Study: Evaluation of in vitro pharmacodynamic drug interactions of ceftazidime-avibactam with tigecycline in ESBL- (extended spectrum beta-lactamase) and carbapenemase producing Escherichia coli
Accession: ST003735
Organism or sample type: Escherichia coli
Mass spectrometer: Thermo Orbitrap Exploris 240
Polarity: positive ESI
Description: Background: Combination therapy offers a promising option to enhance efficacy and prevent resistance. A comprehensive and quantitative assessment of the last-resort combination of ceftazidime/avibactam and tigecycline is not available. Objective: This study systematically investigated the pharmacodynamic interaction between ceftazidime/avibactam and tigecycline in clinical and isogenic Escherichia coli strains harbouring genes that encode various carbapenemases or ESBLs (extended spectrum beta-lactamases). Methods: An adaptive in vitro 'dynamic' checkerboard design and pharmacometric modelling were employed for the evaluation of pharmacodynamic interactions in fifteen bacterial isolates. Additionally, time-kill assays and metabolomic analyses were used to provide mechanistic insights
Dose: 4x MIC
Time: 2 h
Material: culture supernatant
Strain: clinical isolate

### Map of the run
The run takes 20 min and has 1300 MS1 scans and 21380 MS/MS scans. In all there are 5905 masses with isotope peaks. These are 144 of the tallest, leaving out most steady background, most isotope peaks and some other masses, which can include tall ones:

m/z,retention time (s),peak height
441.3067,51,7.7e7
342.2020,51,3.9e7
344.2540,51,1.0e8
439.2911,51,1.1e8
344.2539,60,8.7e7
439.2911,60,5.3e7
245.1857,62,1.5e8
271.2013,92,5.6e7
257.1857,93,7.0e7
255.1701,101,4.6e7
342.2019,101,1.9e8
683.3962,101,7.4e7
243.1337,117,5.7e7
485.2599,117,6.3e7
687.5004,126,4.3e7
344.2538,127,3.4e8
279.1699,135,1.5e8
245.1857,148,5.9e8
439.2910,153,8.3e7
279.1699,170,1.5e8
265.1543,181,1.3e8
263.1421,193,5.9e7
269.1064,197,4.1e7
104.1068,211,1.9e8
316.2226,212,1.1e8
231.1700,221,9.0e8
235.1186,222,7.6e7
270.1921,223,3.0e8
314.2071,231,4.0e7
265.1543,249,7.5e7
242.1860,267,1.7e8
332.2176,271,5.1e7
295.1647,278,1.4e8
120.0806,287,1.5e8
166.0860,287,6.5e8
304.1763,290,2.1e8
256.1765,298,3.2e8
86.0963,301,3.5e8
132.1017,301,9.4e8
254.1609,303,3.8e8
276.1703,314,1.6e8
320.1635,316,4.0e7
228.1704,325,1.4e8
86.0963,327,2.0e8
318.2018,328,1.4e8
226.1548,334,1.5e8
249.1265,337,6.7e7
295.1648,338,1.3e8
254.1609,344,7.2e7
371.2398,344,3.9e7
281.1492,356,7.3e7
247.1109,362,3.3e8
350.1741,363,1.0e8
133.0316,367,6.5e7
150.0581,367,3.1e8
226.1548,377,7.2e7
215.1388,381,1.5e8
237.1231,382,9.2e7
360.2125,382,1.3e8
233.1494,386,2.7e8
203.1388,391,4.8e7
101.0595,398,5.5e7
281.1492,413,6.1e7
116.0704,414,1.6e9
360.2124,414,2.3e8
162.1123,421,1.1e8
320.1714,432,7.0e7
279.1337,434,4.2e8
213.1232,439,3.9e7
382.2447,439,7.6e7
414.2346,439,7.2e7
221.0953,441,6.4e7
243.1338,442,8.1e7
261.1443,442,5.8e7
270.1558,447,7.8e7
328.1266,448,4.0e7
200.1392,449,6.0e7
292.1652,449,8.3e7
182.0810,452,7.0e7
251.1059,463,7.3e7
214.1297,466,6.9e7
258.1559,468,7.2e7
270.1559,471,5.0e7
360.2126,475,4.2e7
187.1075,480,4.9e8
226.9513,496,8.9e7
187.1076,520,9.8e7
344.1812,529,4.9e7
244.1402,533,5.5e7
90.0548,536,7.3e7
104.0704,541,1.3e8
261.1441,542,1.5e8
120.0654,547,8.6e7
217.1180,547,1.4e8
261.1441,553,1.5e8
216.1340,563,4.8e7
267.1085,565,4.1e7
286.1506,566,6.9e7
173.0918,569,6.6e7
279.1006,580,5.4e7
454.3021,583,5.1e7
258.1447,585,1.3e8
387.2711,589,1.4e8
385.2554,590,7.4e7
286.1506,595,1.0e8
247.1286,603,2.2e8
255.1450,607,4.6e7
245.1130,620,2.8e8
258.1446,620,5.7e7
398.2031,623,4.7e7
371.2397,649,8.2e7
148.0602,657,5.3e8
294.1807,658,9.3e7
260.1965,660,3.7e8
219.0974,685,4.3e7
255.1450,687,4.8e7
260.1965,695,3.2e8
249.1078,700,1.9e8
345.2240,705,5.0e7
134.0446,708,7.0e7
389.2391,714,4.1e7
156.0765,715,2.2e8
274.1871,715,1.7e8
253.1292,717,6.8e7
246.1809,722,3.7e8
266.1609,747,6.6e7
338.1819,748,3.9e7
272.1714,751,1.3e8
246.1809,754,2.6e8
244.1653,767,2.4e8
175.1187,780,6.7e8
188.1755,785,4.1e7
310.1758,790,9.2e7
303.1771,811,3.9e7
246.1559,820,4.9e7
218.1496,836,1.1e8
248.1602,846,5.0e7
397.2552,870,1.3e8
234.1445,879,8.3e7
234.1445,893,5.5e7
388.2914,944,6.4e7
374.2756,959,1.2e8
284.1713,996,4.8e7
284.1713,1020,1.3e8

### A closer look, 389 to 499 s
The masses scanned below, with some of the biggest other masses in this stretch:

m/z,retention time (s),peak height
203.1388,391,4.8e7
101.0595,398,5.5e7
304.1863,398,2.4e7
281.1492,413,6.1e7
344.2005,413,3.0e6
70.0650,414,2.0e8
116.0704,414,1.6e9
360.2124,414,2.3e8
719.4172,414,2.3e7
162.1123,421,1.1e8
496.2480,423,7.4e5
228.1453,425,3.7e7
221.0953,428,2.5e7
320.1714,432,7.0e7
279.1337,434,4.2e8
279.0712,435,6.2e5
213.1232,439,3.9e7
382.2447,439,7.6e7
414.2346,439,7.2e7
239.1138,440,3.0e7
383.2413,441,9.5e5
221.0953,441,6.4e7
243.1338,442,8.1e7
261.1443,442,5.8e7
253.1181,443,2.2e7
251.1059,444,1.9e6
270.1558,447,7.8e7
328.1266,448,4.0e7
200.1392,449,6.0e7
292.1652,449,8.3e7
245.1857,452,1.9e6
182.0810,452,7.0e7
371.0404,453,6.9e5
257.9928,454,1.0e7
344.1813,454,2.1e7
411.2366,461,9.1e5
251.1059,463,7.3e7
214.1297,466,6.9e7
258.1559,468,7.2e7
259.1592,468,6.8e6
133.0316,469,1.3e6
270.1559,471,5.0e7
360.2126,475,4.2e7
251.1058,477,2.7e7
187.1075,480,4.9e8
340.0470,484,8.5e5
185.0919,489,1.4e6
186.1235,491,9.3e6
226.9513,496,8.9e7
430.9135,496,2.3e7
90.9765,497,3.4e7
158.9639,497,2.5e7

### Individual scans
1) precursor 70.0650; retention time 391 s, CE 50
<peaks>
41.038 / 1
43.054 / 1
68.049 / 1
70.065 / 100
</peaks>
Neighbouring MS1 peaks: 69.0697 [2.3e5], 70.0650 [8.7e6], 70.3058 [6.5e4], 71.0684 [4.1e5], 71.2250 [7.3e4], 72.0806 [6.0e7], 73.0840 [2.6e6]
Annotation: Composition C4H8N+; not identified further. Confidence 0.99.
Peaks:
- 41.038: C3H5+ loss of CH3N
- 43.054: C3H7+ loss of HCN
- 70.065: C4H8N+ precursor

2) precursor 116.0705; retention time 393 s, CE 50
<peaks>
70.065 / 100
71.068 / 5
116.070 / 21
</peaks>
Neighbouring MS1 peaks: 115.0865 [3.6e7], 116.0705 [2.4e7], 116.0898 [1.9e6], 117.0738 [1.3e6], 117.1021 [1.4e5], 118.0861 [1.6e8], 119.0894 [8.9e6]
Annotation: Composition C5H10NO2+; not identified further. Confidence 1.00. Class: Carboxylic acids and derivatives. Possibly formed in the source.
Peaks:
- 70.065: C4H8N+ loss of CH2O2
- 116.070: C5H10NO2+ precursor

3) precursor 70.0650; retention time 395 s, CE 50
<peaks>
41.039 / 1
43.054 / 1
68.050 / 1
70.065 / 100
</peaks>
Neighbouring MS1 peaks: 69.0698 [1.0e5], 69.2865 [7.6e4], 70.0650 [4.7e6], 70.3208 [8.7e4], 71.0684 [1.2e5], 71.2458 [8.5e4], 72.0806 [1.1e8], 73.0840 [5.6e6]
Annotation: Appears at about the same time as scan 2, which has this ion among its fragments, so it may be a piece formed before the scan. Without that clue: Composition C4H8N+; not identified further. Confidence 0.99.
Peaks:
- 41.039: C3H5+ loss of CH3N
- 43.054: C3H7+ loss of HCN
- 70.065: C4H8N+ precursor

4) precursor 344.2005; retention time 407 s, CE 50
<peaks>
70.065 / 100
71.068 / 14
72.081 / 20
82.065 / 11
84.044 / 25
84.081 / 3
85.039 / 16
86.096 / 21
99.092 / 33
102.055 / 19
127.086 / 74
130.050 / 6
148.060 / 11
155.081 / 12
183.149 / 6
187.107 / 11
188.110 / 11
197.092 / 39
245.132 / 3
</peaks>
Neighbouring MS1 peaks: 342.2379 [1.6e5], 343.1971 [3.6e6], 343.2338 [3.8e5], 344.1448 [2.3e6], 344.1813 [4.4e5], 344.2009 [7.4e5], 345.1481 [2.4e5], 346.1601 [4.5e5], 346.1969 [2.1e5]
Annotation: Likely formula C15H26N4O5 ([M+H]+, ion C15H27N4O5+). Confidence 0.93. Class: Polypeptides. The selected precursor is its M+1 isotope peak. The spectrum may be mixed.

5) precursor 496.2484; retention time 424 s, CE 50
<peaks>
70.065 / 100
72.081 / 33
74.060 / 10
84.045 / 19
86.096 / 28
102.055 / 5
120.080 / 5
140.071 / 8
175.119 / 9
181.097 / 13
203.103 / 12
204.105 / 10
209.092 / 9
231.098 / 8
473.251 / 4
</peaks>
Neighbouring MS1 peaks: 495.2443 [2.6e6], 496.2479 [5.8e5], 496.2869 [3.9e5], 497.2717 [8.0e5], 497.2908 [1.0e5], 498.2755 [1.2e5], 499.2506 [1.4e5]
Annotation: Likely formula C23H34N4O8 ([M+H]+, ion C23H35N4O8+). The selected precursor is its M+1 isotope peak. Confidence 0.88.

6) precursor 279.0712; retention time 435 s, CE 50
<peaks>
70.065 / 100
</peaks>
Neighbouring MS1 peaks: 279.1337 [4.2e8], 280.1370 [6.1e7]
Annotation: Best ion formula, uncertain: C9H17KN2NaO4+. Another ion of the same compound would help confirm this. Confidence 0.79. The spectrum may be mixed.
Peaks:
- 70.065: C4H8N+

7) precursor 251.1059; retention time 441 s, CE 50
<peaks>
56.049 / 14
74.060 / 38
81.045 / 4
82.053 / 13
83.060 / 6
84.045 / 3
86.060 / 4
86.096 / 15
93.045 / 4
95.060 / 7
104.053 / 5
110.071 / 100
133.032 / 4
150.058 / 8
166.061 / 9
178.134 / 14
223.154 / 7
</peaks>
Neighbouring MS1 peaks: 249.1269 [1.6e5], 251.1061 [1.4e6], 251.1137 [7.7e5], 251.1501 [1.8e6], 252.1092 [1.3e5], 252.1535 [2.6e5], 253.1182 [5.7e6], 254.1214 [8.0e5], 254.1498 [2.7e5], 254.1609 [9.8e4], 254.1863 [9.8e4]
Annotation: Best ion formula, uncertain: C9H19N2O4S+. The spectrum may be mixed.

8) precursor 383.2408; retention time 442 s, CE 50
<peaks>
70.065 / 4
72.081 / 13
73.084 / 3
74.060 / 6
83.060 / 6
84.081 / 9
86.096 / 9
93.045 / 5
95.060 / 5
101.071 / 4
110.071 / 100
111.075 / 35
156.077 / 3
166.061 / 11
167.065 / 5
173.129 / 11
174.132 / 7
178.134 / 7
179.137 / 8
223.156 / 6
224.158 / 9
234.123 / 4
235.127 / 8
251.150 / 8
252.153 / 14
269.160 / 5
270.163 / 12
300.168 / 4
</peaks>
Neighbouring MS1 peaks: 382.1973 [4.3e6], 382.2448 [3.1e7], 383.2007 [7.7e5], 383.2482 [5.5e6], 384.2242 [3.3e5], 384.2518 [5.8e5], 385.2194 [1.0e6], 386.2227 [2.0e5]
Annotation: Best ion formula, uncertain: C17H31N6O4+. Another ion of the same compound would help confirm this. Confidence 0.67. The spectrum may be mixed.
Peaks:
- 70.065: C4H8N+
- 72.081: C4H10N+
- 74.060: C3H8NO+
- 83.060: C4H7N2+
- 84.081: C5H10N+
- 86.096: C5H12N+
- 93.045: C5H5N2+
- 95.060: C5H7N2+
- 101.071: C4H9N2O+
- 110.071: C5H8N3+
- 166.061: C7H8N3O2+
- 173.129: C8H17N2O2+
- 178.134: C10H16N3+
- 223.156: C11H19N4O+
- 234.123: C12H16N3O2+
- 251.150: C12H19N4O2+
- 269.160: C12H21N4O3+

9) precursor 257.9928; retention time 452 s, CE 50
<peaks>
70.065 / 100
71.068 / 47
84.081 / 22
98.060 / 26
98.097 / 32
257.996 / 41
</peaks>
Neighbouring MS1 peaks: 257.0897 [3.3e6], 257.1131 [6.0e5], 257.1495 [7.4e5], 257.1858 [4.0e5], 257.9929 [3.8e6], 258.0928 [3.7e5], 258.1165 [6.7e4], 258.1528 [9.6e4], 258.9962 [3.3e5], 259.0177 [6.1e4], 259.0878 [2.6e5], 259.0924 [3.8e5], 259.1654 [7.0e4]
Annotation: No annotation.

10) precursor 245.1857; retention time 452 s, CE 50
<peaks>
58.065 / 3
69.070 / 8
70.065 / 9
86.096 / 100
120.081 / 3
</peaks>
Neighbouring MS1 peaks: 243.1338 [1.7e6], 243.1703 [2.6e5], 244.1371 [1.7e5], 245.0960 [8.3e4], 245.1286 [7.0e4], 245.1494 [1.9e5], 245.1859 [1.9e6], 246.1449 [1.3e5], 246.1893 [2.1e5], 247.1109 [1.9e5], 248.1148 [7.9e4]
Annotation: [M+H]+ of C12H24N2O3; a weak lead is H-Leu-Ile-OH, CCC(C)C(NC(=O)C(N)CC(C)C)C(=O)O or something close to it. Confidence 0.57. Class: Carboxylic acids and derivatives.
Peaks:
- 69.070: C5H9+
- 70.065: C4H8N+
- 86.096: C5H12N+

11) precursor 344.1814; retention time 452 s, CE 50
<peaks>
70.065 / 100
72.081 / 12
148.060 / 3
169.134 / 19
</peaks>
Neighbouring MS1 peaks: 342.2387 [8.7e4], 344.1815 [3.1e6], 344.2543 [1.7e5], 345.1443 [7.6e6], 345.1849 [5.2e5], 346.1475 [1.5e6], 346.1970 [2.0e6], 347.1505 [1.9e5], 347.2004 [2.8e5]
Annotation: [M+H]+ of C15H25N3O6; probably Pro-Val-Glu, CC(C)C(NC(=O)C1CCCN1)C(=O)NC(CCC(=O)O)C(=O)O or a near isomer. Confidence 0.73.
Peaks:
- 70.065: C4H8N+
- 72.081: C4H10N+
- 169.134: C9H17N2O+

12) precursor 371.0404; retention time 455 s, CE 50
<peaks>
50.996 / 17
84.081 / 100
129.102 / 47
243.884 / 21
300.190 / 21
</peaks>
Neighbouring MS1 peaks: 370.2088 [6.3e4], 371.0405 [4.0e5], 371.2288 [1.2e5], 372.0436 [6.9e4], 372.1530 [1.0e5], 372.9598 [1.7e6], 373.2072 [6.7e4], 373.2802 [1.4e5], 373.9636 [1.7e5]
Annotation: Low-mass fragments fit 129.102 C6H13N2O+, 84.081 C5H10N+. Possible markers: 84.081 (lysine or pipecolate immonium).

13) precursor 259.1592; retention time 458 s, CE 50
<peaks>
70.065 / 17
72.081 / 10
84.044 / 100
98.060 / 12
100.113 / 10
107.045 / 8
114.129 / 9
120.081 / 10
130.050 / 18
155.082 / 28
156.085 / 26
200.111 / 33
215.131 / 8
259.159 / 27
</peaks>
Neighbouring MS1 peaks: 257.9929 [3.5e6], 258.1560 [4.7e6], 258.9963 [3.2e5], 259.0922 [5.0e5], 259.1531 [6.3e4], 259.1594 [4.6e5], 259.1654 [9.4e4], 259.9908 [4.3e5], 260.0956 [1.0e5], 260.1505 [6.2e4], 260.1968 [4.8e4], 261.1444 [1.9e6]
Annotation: Likely formula C10H19N5O3 ([M+H]+, ion C10H20N5O3+). The selected precursor is its M+1 isotope peak. Confidence 0.91. The spectrum may be mixed.

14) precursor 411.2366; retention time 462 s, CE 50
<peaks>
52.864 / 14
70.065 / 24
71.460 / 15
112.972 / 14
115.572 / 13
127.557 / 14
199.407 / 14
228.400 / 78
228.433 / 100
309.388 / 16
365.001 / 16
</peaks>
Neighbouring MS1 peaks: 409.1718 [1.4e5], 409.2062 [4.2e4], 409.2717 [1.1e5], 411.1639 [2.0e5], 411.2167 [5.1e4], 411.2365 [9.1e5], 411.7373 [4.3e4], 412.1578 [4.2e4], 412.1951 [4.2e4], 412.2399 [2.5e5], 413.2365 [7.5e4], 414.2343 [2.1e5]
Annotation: Composition C18H36KN4O4+; not identified further. Another ion of the same compound would help confirm this. Some main peaks are unassigned, so the spectrum may be mixed.

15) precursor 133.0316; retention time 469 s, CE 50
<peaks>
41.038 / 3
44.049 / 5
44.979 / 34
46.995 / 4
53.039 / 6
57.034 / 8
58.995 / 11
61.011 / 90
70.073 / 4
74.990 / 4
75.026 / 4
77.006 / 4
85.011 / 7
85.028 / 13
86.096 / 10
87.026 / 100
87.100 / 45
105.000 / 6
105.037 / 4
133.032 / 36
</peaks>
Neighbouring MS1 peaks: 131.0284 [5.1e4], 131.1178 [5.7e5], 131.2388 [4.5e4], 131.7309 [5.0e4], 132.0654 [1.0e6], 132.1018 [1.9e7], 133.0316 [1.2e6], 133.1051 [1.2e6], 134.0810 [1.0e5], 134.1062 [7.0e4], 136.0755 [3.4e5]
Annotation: Losses from the precursor: CH2O2 to 87.026, CH4S to 85.028. Low-mass fragments fit 85.028 C4H5O2+, 57.034 C3H5O+, 53.039 C4H5+.

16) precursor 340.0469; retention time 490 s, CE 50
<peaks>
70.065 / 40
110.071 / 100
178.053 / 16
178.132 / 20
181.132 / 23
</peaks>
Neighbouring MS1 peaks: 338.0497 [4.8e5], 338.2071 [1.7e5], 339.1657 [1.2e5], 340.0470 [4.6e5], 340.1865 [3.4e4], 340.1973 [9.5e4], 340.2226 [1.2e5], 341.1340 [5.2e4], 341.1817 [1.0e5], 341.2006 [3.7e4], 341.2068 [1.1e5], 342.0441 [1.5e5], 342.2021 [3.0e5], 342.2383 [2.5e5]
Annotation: Low-mass fragments fit 110.071 C5H8N3+, 70.065 C4H8N+. Possible markers: 110.071 (histidine immonium), 70.065 (proline immonium).

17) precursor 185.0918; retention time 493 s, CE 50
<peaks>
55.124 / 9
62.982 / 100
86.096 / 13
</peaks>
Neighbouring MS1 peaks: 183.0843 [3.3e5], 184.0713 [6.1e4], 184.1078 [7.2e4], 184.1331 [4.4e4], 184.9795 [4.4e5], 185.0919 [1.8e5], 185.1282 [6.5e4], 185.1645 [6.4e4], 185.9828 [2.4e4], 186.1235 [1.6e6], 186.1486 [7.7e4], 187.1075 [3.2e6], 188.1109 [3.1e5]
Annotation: Composition C8H13N2O3+; not identified further. A better scan would help confirm this. The spectrum may be mixed.

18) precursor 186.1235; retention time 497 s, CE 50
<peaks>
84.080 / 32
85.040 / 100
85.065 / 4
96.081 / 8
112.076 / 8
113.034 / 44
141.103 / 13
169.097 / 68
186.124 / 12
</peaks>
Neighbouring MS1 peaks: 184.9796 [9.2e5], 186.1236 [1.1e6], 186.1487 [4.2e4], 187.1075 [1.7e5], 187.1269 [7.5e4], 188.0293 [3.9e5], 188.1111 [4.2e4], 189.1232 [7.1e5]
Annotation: Composition C8H16N3O2+; not identified further. Confidence 0.99. Class: Carboxylic acids and derivatives.
Peaks:
- 84.080: C5H10N+
- 85.040: C3H5N2O+
- 96.081: C6H10N+ loss of C2H6N2O2
- 112.076: C6H10NO+ loss of C2H6N2O
- 113.034: C4H5N2O2+ loss of C4H11N
- 141.103: C7H13N2O+ loss of CH3NO
- 169.097: C8H13N2O2+ loss of NH3
- 186.124: C8H16N3O2+ precursor
Chance of each structure for C8H15N3O2 [M+H]+:
- 34% NCCCCC1NC(=O)CNC1=O
- 66% none of these

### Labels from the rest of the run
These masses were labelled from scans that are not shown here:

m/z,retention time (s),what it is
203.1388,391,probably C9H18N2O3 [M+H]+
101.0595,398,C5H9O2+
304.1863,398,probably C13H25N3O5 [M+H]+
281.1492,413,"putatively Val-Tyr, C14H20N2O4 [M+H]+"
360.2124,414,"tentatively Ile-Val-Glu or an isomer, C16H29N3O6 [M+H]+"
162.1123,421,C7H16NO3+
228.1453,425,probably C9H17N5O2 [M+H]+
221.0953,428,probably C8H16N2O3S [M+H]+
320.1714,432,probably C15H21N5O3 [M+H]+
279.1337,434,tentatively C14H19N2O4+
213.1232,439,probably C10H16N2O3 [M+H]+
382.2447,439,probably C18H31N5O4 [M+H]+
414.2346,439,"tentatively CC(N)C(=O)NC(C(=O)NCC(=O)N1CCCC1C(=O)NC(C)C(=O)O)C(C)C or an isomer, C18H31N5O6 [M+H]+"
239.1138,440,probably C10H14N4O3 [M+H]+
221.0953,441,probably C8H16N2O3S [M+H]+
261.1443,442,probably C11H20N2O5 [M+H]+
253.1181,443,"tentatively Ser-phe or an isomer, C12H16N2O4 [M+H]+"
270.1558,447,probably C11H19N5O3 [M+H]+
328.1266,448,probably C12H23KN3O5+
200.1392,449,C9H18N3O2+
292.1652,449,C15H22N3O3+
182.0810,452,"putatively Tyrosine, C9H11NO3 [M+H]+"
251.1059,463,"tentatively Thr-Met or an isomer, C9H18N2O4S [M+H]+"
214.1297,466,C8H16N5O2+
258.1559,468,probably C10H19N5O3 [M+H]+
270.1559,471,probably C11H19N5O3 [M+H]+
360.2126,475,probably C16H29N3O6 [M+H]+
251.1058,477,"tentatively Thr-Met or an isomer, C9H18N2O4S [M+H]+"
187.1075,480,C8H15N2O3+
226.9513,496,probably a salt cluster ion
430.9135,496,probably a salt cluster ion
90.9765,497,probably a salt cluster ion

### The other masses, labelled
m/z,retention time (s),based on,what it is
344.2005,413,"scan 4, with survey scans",probably an isotope peak of 343.1972
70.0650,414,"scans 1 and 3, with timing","C4H8N+, probably an in-source fragment of the molecule that gives 116.0704 (C5H10NO2+)"
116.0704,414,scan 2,C5H10NO2+
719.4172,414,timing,probably [2M+H]+ of the molecule that gives 360.2124 (tentatively Ile-Val-Glu or an isomer)
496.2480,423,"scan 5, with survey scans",probably an isotope peak of 495.2444
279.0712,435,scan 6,tentatively C9H17KN2NaO4+ (the spectrum may be mixed)
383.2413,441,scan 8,tentatively C17H31N6O4+ (the spectrum may be mixed)
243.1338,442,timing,probably [M+H-H2O]+ of the molecule that gives 261.1443 (C11H20N2O5)
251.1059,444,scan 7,tentatively C9H19N2O4S+ (the spectrum may be mixed)
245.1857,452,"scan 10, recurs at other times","tentatively H-Leu-Ile-OH or an isomer, C12H24N2O3 [M+H]+ (perhaps background, or a peak's tail)"
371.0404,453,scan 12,unknown
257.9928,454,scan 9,unknown
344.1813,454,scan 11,"likely Pro-Val-Glu or an isomer, C15H25N3O6 [M+H]+"
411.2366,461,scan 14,probably C18H36KN4O4+ (the spectrum may be mixed)
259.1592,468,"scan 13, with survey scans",probably an isotope peak of 258.1559
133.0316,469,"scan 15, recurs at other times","unknown (perhaps background, or a peak's tail)"
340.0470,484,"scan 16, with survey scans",probably an isotope peak of 338.0500
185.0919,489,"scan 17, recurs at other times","probably C8H13N2O3+ (the spectrum may be mixed) (perhaps background, or a peak's tail)"
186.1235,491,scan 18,C8H16N3O2+
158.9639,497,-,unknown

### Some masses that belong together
- At 414 s, 2 masses probably come from one molecule, tentatively Ile-Val-Glu or an isomer (C16H29N3O6): 360.2124 [M+H]+ and 719.4172 [2M+H]+.
- At 442 s, 2 masses probably come from one molecule, C11H20N2O5: 261.1443 [M+H]+ and 243.1338 [M+H-H2O]+.